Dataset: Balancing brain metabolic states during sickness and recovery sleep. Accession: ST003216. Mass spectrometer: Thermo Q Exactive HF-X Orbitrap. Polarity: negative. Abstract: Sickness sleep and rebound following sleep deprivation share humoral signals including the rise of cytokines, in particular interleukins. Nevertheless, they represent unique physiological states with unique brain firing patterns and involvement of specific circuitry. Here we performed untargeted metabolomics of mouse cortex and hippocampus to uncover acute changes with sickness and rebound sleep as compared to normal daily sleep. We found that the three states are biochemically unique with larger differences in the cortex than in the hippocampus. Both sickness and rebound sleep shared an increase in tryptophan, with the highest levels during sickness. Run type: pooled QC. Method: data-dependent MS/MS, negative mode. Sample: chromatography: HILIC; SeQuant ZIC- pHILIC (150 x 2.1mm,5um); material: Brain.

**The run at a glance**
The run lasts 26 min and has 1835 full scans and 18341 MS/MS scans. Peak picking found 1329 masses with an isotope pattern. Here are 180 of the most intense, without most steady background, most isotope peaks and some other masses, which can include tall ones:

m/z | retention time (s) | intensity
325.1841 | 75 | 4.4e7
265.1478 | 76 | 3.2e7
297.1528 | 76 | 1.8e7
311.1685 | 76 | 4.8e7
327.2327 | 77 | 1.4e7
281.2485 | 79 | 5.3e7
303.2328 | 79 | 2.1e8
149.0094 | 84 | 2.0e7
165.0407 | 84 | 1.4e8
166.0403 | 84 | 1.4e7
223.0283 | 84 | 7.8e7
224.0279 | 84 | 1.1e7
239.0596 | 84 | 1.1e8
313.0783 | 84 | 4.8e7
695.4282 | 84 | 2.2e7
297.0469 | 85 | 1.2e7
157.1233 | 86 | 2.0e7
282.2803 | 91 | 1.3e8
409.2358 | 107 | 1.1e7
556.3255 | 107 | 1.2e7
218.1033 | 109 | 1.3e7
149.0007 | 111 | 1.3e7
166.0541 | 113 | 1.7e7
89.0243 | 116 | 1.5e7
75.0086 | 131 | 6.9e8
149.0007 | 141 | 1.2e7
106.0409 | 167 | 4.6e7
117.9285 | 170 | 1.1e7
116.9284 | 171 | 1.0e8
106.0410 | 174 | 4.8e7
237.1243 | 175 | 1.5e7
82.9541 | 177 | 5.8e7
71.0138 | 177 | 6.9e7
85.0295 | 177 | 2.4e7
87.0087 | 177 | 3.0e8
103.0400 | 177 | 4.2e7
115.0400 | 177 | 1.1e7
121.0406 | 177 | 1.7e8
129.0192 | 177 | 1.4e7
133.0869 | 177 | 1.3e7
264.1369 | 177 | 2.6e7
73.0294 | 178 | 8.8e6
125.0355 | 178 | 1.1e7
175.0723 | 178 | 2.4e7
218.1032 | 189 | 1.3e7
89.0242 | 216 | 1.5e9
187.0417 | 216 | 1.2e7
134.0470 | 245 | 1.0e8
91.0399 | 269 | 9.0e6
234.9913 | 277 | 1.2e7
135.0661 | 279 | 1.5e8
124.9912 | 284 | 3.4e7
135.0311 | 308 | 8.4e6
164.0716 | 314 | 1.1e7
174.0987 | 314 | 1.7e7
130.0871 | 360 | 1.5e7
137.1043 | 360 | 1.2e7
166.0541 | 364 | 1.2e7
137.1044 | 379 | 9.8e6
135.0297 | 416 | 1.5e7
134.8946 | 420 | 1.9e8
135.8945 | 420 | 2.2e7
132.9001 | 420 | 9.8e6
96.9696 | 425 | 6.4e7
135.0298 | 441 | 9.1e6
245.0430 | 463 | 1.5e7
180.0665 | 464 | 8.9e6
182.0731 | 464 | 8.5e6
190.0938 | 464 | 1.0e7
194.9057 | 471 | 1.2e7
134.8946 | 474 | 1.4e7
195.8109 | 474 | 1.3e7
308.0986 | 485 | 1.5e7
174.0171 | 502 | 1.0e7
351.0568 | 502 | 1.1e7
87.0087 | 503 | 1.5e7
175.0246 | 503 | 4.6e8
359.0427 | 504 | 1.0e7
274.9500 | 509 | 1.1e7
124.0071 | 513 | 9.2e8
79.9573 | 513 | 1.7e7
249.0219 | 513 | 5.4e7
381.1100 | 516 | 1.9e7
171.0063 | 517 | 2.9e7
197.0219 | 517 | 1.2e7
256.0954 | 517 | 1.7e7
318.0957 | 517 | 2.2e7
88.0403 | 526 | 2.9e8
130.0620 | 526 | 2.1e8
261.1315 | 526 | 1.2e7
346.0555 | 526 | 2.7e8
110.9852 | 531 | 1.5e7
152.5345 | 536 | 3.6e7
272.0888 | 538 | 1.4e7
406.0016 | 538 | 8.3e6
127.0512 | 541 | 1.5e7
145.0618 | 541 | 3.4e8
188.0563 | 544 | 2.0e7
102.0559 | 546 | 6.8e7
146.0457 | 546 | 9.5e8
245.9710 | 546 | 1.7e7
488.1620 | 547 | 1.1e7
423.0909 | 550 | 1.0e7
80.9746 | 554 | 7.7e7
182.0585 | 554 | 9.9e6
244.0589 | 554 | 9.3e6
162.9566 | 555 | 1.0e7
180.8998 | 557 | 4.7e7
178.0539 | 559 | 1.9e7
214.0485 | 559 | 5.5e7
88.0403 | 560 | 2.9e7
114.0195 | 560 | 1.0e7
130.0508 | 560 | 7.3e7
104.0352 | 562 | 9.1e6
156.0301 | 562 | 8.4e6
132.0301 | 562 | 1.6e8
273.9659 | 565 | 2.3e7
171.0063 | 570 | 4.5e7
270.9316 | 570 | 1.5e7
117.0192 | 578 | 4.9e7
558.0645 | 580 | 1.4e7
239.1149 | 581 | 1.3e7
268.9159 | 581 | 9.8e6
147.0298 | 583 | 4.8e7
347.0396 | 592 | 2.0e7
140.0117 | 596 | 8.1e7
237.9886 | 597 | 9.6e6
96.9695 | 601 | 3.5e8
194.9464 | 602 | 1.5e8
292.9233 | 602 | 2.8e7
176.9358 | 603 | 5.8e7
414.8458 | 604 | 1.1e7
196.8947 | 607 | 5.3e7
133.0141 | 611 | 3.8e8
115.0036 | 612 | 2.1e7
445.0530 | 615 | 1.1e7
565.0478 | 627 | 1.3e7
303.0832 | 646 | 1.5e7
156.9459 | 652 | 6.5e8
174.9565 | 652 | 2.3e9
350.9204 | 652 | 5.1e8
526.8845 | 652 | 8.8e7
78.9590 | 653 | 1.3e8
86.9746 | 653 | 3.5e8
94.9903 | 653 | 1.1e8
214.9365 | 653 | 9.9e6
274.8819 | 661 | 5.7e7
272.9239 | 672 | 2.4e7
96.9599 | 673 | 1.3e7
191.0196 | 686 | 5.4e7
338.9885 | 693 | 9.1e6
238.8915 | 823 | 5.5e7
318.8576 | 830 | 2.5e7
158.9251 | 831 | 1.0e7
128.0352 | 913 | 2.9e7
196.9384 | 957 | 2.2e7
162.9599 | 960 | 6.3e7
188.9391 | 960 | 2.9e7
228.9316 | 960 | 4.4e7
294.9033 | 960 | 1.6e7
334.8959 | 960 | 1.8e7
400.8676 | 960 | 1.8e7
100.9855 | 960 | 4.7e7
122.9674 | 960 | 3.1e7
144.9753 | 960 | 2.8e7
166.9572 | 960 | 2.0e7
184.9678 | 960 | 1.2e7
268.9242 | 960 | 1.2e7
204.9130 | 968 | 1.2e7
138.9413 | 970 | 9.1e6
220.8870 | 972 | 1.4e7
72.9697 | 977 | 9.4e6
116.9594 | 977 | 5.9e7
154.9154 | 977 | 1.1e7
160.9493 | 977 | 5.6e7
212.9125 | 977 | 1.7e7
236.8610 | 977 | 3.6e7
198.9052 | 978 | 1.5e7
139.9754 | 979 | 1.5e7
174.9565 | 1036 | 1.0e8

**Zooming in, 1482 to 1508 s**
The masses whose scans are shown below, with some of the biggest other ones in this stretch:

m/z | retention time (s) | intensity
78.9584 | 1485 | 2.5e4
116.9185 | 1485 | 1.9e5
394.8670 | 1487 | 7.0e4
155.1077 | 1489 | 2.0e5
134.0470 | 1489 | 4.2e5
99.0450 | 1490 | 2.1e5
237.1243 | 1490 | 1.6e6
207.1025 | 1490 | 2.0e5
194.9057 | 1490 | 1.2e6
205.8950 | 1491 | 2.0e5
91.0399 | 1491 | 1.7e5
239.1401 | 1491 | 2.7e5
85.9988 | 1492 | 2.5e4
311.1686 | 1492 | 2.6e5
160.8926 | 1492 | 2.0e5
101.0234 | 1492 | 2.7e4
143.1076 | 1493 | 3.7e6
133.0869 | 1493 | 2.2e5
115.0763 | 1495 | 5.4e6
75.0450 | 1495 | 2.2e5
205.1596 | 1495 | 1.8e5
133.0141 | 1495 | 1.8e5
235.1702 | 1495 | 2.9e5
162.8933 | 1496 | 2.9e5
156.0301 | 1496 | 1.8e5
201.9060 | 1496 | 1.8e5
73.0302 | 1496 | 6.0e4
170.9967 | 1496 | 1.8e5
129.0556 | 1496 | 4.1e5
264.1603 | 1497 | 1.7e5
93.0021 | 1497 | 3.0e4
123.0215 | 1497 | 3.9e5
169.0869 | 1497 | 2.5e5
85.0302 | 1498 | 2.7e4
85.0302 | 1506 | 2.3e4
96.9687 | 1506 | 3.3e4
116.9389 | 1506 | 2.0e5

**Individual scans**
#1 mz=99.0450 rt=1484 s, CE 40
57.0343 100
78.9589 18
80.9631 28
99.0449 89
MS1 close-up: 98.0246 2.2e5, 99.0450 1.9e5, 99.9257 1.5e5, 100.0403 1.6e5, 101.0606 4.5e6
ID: Likely formula C5H8O2 ([M-H]-, ion C5H7O2-). Estimated probability 0.98. Class: Organooxygen compounds.
Annotated peaks: m/z 57.0343 C3H5O- (C2H2O lost); m/z 99.0449 precursor

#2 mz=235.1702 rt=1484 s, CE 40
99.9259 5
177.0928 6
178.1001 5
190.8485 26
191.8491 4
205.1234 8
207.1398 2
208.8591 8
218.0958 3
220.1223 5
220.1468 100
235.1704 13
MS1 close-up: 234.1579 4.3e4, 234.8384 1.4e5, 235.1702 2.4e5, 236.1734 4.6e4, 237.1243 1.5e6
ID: Formula candidates: C15H23O2-, score 0.76. Top candidate: [M-H]- of C15H24O2. If C15H23O2-: assigned ions: 205.1234 C13H17O2-, 177.0928 C11H13O2-.

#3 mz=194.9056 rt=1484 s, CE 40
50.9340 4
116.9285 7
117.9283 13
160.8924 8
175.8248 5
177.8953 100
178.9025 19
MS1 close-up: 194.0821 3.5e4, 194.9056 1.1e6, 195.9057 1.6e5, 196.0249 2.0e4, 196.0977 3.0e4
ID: Likely inorganic or metal-containing ion. Estimated probability 0.80.

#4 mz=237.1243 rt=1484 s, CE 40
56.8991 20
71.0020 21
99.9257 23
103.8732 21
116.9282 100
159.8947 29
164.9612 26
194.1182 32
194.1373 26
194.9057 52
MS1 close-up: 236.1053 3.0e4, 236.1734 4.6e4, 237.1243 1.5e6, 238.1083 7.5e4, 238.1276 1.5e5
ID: Ion formula C12H17N2O3-; adduct and structure open. This scan alone may not settle the call. Some main peaks are unassigned, so the spectrum may be mixed.

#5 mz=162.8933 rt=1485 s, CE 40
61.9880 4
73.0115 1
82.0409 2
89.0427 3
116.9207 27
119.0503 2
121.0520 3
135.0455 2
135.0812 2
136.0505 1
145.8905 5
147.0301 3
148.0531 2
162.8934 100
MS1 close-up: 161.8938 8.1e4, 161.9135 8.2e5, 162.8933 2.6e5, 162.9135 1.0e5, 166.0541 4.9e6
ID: Unassigned. The spectrum may be mixed.

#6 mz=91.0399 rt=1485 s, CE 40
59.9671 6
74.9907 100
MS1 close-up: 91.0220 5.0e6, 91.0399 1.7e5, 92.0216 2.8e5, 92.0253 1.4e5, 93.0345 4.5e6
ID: Likely formula C3H8O3 ([M-H]-, ion C3H7O3-). Some main peaks are unassigned, so the spectrum may be mixed. The spectrum may be mixed.

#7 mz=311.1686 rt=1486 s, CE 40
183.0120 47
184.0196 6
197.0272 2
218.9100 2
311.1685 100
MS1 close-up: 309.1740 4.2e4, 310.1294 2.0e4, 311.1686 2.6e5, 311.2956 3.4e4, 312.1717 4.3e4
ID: Likely formula C17H28O3S ([M-H]-, ion C17H27O3S-). Estimated probability 0.99.
Annotated peaks: m/z 183.0120 C8H7O3S-; m/z 184.0196 C8H8O3S-•; m/z 197.0272 C9H9O3S-; m/z 311.1685 precursor
Candidates for C17H28O3S [M-H]-, with the chance of each: 4-undecan-3-ylbenzenesulfonic acid, CCCCCCCCC(CC)c1ccc(S(=O)(=O)O)cc1, p=13%; 4-undecan-6-ylbenzenesulfonic acid, CCCCCC(CCCCC)c1ccc(S(=O)(=O)O)cc1, p=11%; C11-LAS, CCCCCCC(CCCC)c1ccc(S(=O)(=O)O)cc1, p=7%; 4-undecan-2-ylbenzenesulfonic acid, CCCCCCCCCC(C)c1ccc(S(=O)(=O)O)cc1, p=7%; none of these, p=62%

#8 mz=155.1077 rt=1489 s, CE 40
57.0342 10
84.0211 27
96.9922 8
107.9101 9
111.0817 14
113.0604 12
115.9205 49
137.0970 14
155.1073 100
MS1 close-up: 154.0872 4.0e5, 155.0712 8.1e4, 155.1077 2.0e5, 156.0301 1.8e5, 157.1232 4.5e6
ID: Likely formula C9H16O2 ([M-H]-, ion C9H15O2-). Estimated probability 0.96. The spectrum may be mixed.
Annotated peaks: m/z 57.0342 C3H5O- (C6H10O lost); m/z 111.0817 C7H11O- (C2H4O lost); m/z 113.0604 C6H9O2- (C3H6 lost); m/z 137.0970 C9H13O- (H2O lost); m/z 155.1073 precursor
Candidates for C9H16O2 [M-H]-, with the chance of each: 4-Hydroxynonenal, CCCCCC(O)C=CC=O, p=34%; none of these, p=66%

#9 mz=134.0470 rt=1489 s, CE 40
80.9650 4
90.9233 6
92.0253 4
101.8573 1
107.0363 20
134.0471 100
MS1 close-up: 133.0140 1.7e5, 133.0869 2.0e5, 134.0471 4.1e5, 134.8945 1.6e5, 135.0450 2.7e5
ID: Ion formula C5H4N5-; adduct and structure open. Estimated probability 1.00.
Annotated peaks: m/z 92.0253 C4H2N3- (CH2N2 lost); m/z 107.0363 C4H3N4- (HCN lost); m/z 134.0471 precursor

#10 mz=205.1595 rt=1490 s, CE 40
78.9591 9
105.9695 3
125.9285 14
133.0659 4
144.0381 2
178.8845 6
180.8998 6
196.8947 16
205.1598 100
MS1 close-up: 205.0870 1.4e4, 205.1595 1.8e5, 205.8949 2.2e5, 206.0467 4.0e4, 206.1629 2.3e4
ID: Best ion formula, uncertain: C14H21O-. The call may need more than this one scan.

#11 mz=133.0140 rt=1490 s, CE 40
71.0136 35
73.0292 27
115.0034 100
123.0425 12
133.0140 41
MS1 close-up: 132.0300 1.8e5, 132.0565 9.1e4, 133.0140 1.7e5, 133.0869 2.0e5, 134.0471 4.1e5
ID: Ion formula C4H5O5-; adduct and structure open. Estimated probability 1.00.
Annotated peaks: m/z 71.0136 C3H3O2- (CH2O3 lost); m/z 115.0034 C4H3O4- (H2O lost); m/z 133.0140 precursor

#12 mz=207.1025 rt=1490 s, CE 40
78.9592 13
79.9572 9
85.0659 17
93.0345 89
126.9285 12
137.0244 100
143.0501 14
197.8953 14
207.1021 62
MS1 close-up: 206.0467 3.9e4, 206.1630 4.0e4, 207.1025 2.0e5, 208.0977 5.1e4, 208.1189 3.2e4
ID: Likely formula C12H16O3 ([M-H]-, ion C12H15O3-). Estimated probability 1.00. Class: Benzene and substituted derivatives.
Annotated peaks: m/z 85.0659 C5H9O-; m/z 93.0345 C6H5O-; m/z 137.0244 C7H5O3- (C5H10 lost); m/z 143.0501 C10H7O-; m/z 207.1021 precursor
Candidates for C12H16O3 [M-H]-, with the chance of each: Isoamyl salicylate, CC(C)CCOC(=O)c1ccccc1O, p=36%; Amyl salicylate, CCCCCOC(=O)c1ccccc1O, p=21%; 2-methylbutyl 2-hydroxybenzoate, CCC(C)COC(=O)c1ccccc1O, p=4%; none of these, p=39%

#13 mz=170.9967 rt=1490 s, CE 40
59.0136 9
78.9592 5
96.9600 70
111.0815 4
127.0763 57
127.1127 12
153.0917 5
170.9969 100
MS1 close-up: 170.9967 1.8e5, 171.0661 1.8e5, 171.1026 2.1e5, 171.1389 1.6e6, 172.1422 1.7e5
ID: Ion formula C3H7O6S-; adduct and structure open. Estimated probability 0.91.
Annotated peaks: m/z 59.0136 C2H3O2-; m/z 96.9600 HO4S- (C3H6O2 lost); m/z 170.9969 precursor

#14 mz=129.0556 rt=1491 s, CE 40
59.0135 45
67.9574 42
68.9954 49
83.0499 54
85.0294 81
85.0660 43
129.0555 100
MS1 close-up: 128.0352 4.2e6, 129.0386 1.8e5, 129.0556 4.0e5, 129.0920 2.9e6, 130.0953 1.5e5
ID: Ion formula C6H9O3-; adduct and structure open. Estimated probability 1.00.
Annotated peaks: m/z 59.0135 C2H3O2- (C4H6O lost); m/z 83.0499 C5H7O- (CH2O2 lost); m/z 85.0294 C4H5O2- (C2H4O lost); m/z 85.0660 C5H9O- (CO2 lost); m/z 129.0555 precursor

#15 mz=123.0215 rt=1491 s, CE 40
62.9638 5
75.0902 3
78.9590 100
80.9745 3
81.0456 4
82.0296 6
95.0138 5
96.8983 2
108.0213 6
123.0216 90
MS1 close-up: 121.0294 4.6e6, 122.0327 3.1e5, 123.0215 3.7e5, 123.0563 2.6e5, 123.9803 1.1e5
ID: Likely formula C3H9O3P ([M-H]-, ion C3H8O3P-). Estimated probability 0.97. Class: Organic phosphonic acids and derivatives.
Annotated peaks: m/z 78.9590 O3P- (C3H8 lost); m/z 123.0216 precursor
Candidates for C3H9O3P [M-H]-, with the chance of each: propylphosphonic acid, CCCP(=O)(O)O, p=28%; propan-2-ylphosphonic acid, CC(C)P(=O)(O)O, p=9%; none of these, p=63%

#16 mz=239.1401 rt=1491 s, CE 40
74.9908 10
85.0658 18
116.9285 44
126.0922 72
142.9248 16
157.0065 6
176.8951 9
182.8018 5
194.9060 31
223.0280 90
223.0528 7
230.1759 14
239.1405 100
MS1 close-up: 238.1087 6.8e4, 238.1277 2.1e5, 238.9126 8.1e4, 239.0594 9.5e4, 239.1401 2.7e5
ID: Low-mass fragments fit 126.0922 C7H12NO-, 85.0658 C5H9O-. The spectrum may be mixed.

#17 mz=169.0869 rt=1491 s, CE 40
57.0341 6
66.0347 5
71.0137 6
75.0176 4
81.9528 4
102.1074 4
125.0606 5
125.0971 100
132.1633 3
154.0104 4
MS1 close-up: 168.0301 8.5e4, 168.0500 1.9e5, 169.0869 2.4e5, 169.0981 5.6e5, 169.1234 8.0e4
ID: Likely formula C9H14O3 ([M-H]-, ion C9H13O3-). Estimated probability 0.96.
Annotated peaks: m/z 57.0341 C3H5O-; m/z 71.0137 C3H3O2- (C6H10O lost); m/z 125.0606 C7H9O2- (C2H4O lost); m/z 125.0971 C8H13O- (CO2 lost)
Candidates for C9H14O3 [M-H]-, with the chance of each: CC(=O)C1CC(C(=O)O)C1(C)C, p=7%; 2,2-dimethyl-4-oxocyclohexane-1-carboxylic acid, CC1(C)CC(=O)CCC1C(=O)O, p=7%; 3,3-dimethyl-4-oxocyclohexane-1-carboxylic acid, CC1(C)CC(C(=O)O)CCC1=O, p=5%; 2,2-dimethyl-5-oxocyclohexane-1-carboxylic acid, CC1(C)CCC(=O)CC1C(=O)O, p=4%; 1-methyl-2-oxabicyclo[2.2.2]octane-3-carboxylic acid, CC12CCC(CC1)C(C(=O)O)O2, p=3%; none of these, p=74%

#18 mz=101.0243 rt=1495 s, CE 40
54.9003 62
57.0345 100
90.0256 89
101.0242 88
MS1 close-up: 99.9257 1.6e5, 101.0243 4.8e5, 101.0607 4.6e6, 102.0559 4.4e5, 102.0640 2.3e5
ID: Ion formula C4H5O3-; adduct and structure open. The spectrum may be mixed.

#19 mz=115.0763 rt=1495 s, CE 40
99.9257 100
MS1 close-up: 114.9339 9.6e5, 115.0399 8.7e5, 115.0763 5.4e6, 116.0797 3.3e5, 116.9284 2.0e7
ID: Best ion formula, uncertain: C6H11O2-. Another ion of the same compound would help confirm this. Some main peaks are unassigned, so the spectrum may be mixed.

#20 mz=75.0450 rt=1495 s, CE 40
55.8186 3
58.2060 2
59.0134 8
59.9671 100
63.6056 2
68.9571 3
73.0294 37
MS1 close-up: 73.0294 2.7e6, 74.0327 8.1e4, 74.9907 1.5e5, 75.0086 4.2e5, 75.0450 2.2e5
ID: Likely formula C3H8O2 ([M-H]-, ion C3H7O2-). The spectrum may be mixed.

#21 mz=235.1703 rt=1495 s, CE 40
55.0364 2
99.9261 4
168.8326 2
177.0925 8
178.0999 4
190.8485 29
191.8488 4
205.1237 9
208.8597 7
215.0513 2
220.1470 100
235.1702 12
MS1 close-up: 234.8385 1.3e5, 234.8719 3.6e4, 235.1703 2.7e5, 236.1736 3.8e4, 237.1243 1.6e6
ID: Likely formula C15H24O2 ([M-H]-, ion C15H23O2-). Estimated probability 0.99. Class: Phenols.
Annotated peaks: m/z 177.0925 C11H13O2- (C4H10 lost); m/z 205.1237 C13H17O2- (C2H6 lost); m/z 220.1470 C14H20O2-•; m/z 235.1702 precursor
Candidates for C15H24O2 [M-H]-, with the chance of each: 2,6-di-tert-butyl-4-methoxyphenol, COc1cc(C(C)(C)C)c(O)c(C(C)(C)C)c1, p=31%; 2,5-Di-tert-butyl-4-methoxyphenol, COc1cc(C(C)(C)C)c(O)cc1C(C)(C)C, p=16%; none of these, p=53%

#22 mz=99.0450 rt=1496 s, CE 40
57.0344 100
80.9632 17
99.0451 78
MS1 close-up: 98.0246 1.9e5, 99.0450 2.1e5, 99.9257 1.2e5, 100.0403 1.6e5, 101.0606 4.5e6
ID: Likely formula C5H8O2 ([M-H]-, ion C5H7O2-). Estimated probability 0.97.
Annotated peaks: m/z 57.0344 C3H5O- (C2H2O lost); m/z 99.0451 precursor

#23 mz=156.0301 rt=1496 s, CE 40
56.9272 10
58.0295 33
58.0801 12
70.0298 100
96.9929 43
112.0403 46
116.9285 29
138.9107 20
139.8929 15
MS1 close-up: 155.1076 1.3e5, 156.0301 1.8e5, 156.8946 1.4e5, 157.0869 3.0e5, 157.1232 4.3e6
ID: Ion formula C6H6NO4-; adduct and structure open. Estimated probability 1.00.
Annotated peaks: m/z 58.0295 C2H4NO- (C4H2O3 lost); m/z 70.0298 C3H4NO- (C3H2O3 lost); m/z 96.9929 C4HO3- (C2H5NO lost); m/z 112.0403 C5H6NO2- (CO2 lost)

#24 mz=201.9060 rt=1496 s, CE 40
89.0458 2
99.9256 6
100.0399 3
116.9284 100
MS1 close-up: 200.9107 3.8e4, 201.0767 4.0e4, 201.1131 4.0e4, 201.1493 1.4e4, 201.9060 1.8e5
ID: Likely inorganic or metal-containing ion. Estimated probability 0.65.

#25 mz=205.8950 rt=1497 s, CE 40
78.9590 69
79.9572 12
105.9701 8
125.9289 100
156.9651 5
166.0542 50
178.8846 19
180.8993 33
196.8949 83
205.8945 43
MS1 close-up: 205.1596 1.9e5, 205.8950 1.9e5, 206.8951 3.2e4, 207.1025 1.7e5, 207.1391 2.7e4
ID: Likely inorganic or metal-containing ion. Estimated probability 0.80.

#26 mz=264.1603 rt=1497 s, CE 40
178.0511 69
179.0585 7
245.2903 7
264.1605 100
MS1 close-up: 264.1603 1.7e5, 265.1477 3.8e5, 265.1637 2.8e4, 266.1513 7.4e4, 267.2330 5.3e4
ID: Likely formula C15H23NO3 ([M-H]-, ion C15H22NO3-). Estimated probability 0.79.
Annotated peaks: m/z 178.0511 C9H8NO3- (C6H14 lost); m/z 179.0585 C9H9NO3-•; m/z 264.1605 precursor

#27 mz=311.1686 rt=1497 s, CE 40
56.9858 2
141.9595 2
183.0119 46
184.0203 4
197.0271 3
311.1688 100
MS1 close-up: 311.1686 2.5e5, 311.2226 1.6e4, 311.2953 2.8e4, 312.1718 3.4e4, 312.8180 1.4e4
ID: Likely formula C17H28O3S ([M-H]-, ion C17H27O3S-). Estimated probability 0.98.
Annotated peaks: m/z 183.0119 C8H7O3S-; m/z 197.0271 C9H9O3S-; m/z 311.1688 precursor
Candidates for C17H28O3S [M-H]-, with the chance of each: 4-undecan-3-ylbenzenesulfonic acid, CCCCCCCCC(CC)c1ccc(S(=O)(=O)O)cc1, p=13%; 4-undecan-6-ylbenzenesulfonic acid, CCCCCC(CCCCC)c1ccc(S(=O)(=O)O)cc1, p=11%; C11-LAS, CCCCCCC(CCCC)c1ccc(S(=O)(=O)O)cc1, p=7%; 4-undecan-2-ylbenzenesulfonic acid, CCCCCCCCCC(C)c1ccc(S(=O)(=O)O)cc1, p=7%; none of these, p=62%

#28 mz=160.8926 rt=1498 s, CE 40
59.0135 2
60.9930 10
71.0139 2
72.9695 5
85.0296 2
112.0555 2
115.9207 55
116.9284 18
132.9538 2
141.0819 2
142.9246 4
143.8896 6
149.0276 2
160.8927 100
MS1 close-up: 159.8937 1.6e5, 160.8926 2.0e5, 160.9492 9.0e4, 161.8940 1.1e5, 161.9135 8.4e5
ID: Likely inorganic or metal-containing ion. Estimated probability 0.80. The spectrum may be mixed.

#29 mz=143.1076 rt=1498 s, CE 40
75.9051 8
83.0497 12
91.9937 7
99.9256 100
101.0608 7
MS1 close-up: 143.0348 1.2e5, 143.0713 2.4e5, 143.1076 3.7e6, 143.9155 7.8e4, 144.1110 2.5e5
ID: Likely formula C8H16O2 ([M-H]-, ion C8H15O2-). Some main peaks are unassigned, so the spectrum may be mixed.

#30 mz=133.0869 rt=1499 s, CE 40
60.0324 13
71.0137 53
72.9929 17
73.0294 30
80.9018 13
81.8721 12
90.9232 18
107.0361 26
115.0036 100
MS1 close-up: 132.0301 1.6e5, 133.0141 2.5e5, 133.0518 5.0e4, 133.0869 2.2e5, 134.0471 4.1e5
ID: Best ion formula, uncertain: C6H13O3-. The spectrum may be mixed.

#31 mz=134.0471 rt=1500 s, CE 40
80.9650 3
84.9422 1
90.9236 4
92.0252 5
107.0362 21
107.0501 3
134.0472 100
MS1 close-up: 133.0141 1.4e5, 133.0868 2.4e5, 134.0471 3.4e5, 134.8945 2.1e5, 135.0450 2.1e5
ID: Ion formula C5H4N5-; adduct and structure open. Estimated probability 1.00.
Annotated peaks: m/z 92.0252 C4H2N3- (CH2N2 lost); m/z 107.0362 C4H3N4- (HCN lost); m/z 134.0472 precursor

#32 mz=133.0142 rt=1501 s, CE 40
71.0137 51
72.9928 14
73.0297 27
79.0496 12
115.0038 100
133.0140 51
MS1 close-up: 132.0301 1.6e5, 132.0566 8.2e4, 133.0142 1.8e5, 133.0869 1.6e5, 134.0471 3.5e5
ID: Ion formula C4H5O5-; adduct and structure open. Estimated probability 1.00.
Annotated peaks: m/z 71.0137 C3H3O2- (CH2O3 lost); m/z 72.9928 C2HO3- (C2H4O2 lost); m/z 115.0038 C4H3O4- (H2O lost); m/z 133.0140 precursor

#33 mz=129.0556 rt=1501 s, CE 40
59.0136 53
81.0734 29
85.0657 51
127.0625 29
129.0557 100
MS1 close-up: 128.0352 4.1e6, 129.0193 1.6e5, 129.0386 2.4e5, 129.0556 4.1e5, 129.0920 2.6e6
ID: Ion formula C6H9O3-; adduct and structure open. Estimated probability 0.99.
Annotated peaks: m/z 59.0136 C2H3O2- (C4H6O lost); m/z 85.0657 C5H9O- (CO2 lost); m/z 129.0557 precursor

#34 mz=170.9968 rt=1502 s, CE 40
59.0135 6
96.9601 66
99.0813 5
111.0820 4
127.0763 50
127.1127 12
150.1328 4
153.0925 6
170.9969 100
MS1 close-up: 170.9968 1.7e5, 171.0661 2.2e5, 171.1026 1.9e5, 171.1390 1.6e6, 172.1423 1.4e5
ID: Ion formula C3H7O6S-; adduct and structure open. Estimated probability 0.91.
Annotated peaks: m/z 59.0135 C2H3O2-; m/z 96.9601 HO4S- (C3H6O2 lost); m/z 170.9969 precursor

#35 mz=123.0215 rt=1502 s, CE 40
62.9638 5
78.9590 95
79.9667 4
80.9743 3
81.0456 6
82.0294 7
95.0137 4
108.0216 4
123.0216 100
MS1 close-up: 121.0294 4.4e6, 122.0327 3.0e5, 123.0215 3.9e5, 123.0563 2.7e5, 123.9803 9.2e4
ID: Likely formula C3H9O3P ([M-H]-, ion C3H8O3P-). Estimated probability 0.97.
Annotated peaks: m/z 78.9590 O3P- (C3H8 lost); m/z 123.0216 precursor
Candidates for C3H9O3P [M-H]-, with the chance of each: propylphosphonic acid, CCCP(=O)(O)O, p=28%; propan-2-ylphosphonic acid, CC(C)P(=O)(O)O, p=9%; none of these, p=63%

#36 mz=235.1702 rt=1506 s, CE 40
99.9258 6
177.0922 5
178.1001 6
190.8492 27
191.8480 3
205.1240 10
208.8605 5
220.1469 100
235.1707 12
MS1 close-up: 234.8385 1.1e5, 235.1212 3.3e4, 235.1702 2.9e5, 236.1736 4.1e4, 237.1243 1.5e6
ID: Likely formula C15H24O2 ([M-H]-, ion C15H23O2-). Estimated probability 1.00.
Annotated peaks: m/z 177.0922 C11H13O2- (C4H10 lost); m/z 205.1240 C13H17O2- (C2H6 lost); m/z 220.1469 C14H20O2-•; m/z 235.1707 precursor
Candidates for C15H24O2 [M-H]-, with the chance of each: 2,6-di-tert-butyl-4-methoxyphenol, COc1cc(C(C)(C)C)c(O)c(C(C)(C)C)c1, p=31%; 2,5-Di-tert-butyl-4-methoxyphenol, COc1cc(C(C)(C)C)c(O)cc1C(C)(C)C, p=16%; none of these, p=53%

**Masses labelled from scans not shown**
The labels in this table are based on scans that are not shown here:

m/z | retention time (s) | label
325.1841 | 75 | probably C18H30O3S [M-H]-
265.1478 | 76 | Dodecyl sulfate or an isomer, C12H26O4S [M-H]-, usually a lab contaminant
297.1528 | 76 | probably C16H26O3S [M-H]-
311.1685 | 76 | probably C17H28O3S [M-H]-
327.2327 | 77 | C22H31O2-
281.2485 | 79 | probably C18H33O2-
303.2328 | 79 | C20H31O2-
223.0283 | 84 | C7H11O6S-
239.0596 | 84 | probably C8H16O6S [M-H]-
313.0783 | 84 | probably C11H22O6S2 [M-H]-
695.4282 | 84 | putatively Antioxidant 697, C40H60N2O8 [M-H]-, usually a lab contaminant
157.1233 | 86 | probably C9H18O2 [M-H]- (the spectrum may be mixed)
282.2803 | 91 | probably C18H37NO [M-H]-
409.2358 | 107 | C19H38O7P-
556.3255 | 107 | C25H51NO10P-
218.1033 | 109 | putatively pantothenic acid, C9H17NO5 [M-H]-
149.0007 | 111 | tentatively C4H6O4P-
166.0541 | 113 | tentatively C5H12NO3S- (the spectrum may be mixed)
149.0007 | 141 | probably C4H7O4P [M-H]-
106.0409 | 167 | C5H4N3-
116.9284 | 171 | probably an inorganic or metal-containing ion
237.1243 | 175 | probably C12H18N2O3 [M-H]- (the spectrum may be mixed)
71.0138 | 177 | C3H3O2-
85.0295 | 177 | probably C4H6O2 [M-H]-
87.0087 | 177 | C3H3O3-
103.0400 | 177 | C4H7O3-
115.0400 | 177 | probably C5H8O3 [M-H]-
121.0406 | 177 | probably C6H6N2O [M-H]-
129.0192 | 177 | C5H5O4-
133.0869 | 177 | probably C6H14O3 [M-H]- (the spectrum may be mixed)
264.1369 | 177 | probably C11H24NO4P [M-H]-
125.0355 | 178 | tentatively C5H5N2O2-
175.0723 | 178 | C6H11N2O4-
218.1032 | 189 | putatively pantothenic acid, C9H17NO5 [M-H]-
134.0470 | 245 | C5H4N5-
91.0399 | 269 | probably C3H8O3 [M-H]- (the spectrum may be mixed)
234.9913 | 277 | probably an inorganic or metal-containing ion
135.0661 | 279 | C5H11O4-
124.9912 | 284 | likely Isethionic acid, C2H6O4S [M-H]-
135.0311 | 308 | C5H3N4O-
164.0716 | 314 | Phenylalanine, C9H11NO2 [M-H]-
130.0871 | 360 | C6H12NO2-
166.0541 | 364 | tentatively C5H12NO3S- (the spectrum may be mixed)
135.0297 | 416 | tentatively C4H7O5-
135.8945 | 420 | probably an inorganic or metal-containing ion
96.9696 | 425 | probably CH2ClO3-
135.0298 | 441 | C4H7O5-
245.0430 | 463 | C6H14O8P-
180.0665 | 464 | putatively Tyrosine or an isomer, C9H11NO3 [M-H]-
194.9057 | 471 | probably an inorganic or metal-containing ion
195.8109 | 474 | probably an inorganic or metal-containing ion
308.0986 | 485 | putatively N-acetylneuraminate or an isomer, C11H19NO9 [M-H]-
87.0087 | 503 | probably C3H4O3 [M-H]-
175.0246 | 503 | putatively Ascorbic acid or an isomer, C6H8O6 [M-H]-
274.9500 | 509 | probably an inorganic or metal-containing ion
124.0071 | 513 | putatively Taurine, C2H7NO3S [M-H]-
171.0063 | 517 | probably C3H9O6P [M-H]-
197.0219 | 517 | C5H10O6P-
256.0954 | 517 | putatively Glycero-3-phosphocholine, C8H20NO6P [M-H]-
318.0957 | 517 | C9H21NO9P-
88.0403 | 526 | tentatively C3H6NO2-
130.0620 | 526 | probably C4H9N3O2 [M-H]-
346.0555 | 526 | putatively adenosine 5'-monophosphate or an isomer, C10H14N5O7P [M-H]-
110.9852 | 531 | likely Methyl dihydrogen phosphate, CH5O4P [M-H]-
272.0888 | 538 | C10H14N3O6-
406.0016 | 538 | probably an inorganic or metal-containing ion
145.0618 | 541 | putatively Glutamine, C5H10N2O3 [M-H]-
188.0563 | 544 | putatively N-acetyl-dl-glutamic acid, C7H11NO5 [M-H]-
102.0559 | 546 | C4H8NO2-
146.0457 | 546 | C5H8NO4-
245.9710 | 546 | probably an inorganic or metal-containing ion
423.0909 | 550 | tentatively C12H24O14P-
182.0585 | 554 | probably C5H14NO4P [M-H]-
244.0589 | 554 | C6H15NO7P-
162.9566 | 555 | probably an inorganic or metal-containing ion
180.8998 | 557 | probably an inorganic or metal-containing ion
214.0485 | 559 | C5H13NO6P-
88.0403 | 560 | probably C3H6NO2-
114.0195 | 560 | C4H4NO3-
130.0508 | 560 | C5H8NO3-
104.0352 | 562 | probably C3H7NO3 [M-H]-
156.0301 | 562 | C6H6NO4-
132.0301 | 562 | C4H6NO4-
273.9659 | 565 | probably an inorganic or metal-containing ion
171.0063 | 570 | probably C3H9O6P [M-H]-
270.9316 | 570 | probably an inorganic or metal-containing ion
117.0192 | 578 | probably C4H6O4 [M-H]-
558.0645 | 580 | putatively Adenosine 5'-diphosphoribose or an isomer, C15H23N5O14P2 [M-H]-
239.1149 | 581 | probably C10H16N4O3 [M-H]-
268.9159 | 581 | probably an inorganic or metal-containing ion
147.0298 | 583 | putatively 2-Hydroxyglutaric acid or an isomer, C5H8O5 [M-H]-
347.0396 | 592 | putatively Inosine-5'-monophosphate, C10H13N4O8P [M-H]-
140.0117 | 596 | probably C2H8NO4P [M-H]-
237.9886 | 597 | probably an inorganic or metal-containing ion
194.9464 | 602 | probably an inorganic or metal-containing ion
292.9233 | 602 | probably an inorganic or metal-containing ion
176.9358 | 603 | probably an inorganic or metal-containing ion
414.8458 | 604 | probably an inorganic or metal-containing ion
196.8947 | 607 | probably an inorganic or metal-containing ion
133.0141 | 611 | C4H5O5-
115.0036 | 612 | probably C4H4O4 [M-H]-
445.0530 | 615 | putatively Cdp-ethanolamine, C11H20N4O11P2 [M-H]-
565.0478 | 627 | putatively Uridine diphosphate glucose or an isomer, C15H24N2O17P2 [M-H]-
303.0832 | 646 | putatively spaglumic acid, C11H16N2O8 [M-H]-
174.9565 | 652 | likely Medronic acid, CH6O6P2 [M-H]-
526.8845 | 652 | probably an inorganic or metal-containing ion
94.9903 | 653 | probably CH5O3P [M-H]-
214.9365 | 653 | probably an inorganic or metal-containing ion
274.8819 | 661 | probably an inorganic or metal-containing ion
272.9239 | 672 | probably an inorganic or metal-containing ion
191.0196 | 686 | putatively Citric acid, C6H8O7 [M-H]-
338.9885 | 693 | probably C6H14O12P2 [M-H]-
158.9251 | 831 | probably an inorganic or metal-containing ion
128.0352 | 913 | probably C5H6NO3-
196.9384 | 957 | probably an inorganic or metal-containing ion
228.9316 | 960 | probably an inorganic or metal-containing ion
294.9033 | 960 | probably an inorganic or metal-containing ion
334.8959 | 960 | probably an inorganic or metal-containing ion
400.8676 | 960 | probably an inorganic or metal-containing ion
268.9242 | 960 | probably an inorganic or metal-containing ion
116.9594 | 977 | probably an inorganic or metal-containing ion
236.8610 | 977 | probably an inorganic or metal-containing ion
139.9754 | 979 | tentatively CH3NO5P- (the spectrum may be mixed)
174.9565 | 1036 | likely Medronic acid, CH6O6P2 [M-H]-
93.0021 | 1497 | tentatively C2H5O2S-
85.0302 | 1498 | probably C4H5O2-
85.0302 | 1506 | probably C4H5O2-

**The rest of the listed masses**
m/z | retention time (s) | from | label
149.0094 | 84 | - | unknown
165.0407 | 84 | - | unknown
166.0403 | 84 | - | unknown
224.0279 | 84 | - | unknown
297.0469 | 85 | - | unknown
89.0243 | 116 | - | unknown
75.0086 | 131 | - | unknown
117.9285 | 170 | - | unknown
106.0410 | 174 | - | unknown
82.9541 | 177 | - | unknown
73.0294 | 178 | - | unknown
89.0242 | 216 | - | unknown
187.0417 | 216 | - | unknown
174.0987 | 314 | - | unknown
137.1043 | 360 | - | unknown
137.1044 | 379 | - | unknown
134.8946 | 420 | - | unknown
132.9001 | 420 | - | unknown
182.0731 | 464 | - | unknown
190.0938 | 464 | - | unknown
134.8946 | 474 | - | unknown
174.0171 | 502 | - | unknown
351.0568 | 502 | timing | probably [2M-H]- of the molecule that gives 175.0246 (putatively Ascorbic acid or an isomer)
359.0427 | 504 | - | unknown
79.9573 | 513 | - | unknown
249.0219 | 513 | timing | probably [2M-H]- of the molecule that gives 124.0071 (putatively Taurine)
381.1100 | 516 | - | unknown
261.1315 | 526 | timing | probably [2M-H]- of the molecule that gives 130.0620 (C4H9N3O2)
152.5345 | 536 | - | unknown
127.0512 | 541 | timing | probably [M-H-H2O]- of the molecule that gives 145.0618 (putatively Glutamine)
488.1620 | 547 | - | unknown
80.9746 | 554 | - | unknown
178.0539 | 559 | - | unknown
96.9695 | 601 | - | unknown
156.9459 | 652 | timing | probably [M-H-H2O]- of the molecule that gives 174.9565 (likely Medronic acid)
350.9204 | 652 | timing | probably [2M-H]- of the molecule that gives 174.9565 (likely Medronic acid)
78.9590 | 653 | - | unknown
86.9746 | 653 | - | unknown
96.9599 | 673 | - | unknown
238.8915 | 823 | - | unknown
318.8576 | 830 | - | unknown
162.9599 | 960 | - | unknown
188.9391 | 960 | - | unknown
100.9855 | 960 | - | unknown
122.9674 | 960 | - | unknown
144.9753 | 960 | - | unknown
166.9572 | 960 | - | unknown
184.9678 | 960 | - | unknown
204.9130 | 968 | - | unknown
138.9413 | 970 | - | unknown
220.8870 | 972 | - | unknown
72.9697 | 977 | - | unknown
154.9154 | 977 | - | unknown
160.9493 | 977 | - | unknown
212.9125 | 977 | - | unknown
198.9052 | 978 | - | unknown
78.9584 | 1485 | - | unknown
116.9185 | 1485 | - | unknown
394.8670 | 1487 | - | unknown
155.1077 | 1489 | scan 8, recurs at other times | probably C9H16O2 [M-H]- (the spectrum may be mixed) (perhaps background, or a peak's tail)
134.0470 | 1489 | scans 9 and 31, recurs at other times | C5H4N5- (perhaps background, or a peak's tail)
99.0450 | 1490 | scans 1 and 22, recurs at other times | probably C5H8O2 [M-H]- (perhaps background, or a peak's tail)
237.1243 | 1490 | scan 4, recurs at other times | probably C12H17N2O3- (the spectrum may be mixed) (perhaps background, or a peak's tail)
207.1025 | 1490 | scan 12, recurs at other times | probably C12H16O3 [M-H]- (perhaps background, or a peak's tail)
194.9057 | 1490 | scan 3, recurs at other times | probably an inorganic or metal-containing ion (perhaps background, or a peak's tail)
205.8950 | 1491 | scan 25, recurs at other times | probably an inorganic or metal-containing ion (perhaps background, or a peak's tail)
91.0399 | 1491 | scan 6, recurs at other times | probably C3H8O3 [M-H]- (the spectrum may be mixed) (perhaps background, or a peak's tail)
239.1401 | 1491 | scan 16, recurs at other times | unknown (perhaps background, or a peak's tail)
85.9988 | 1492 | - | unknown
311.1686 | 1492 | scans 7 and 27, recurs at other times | probably C17H28O3S [M-H]- (perhaps background, or a peak's tail)
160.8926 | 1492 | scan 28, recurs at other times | probably an inorganic or metal-containing ion (perhaps background, or a peak's tail)
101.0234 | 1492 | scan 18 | probably C4H5O3- (the spectrum may be mixed)
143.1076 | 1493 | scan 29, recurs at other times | probably C8H16O2 [M-H]- (the spectrum may be mixed) (perhaps background, or a peak's tail)
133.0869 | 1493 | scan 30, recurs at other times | tentatively C6H13O3- (the spectrum may be mixed) (perhaps background, or a peak's tail)
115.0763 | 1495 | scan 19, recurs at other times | tentatively C6H11O2- (the spectrum may be mixed) (perhaps background, or a peak's tail)
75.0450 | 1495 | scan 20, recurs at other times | probably C3H8O2 [M-H]- (the spectrum may be mixed) (perhaps background, or a peak's tail)
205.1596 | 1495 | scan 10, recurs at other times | tentatively C14H21O- (perhaps background, or a peak's tail)
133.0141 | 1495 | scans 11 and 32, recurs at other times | C4H5O5- (perhaps background, or a peak's tail)
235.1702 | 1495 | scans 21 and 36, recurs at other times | probably C15H24O2 [M-H]- (perhaps background, or a peak's tail)
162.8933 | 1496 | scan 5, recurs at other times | unknown (perhaps background, or a peak's tail)
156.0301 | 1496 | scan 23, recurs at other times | C6H6NO4- (perhaps background, or a peak's tail)
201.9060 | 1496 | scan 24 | probably an inorganic or metal-containing ion
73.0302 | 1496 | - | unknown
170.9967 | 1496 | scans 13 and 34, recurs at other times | C3H7O6S- (perhaps background, or a peak's tail)
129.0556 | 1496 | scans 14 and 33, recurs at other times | C6H9O3- (perhaps background, or a peak's tail)
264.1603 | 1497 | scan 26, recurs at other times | probably C15H23NO3 [M-H]- (perhaps background, or a peak's tail)
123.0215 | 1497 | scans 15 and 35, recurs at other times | probably C3H9O3P [M-H]- (perhaps background, or a peak's tail)
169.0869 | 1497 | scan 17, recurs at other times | probably C9H14O3 [M-H]- (perhaps background, or a peak's tail)
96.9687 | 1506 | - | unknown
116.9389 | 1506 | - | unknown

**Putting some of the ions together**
- At 503 s, 2 masses probably come from one molecule, putatively Ascorbic acid or an isomer (C6H8O6): 175.0246 [M-H]- and 351.0568 [2M-H]-.
- At 513 s, 2 masses probably come from one molecule, putatively Taurine (C2H7NO3S): 124.0071 [M-H]- and 249.0219 [2M-H]-.
- At 526 s, 2 masses probably come from one molecule, C4H9N3O2: 130.0620 [M-H]- and 261.1315 [2M-H]-.
- At 541 s, 2 masses probably come from one molecule, putatively Glutamine (C5H10N2O3): 145.0618 [M-H]- and 127.0512 [M-H-H2O]-.
- At 652 s, 3 masses probably come from one molecule, likely Medronic acid (CH6O6P2): 174.9565 [M-H]-, 156.9459 [M-H-H2O]- and 350.9204 [2M-H]-.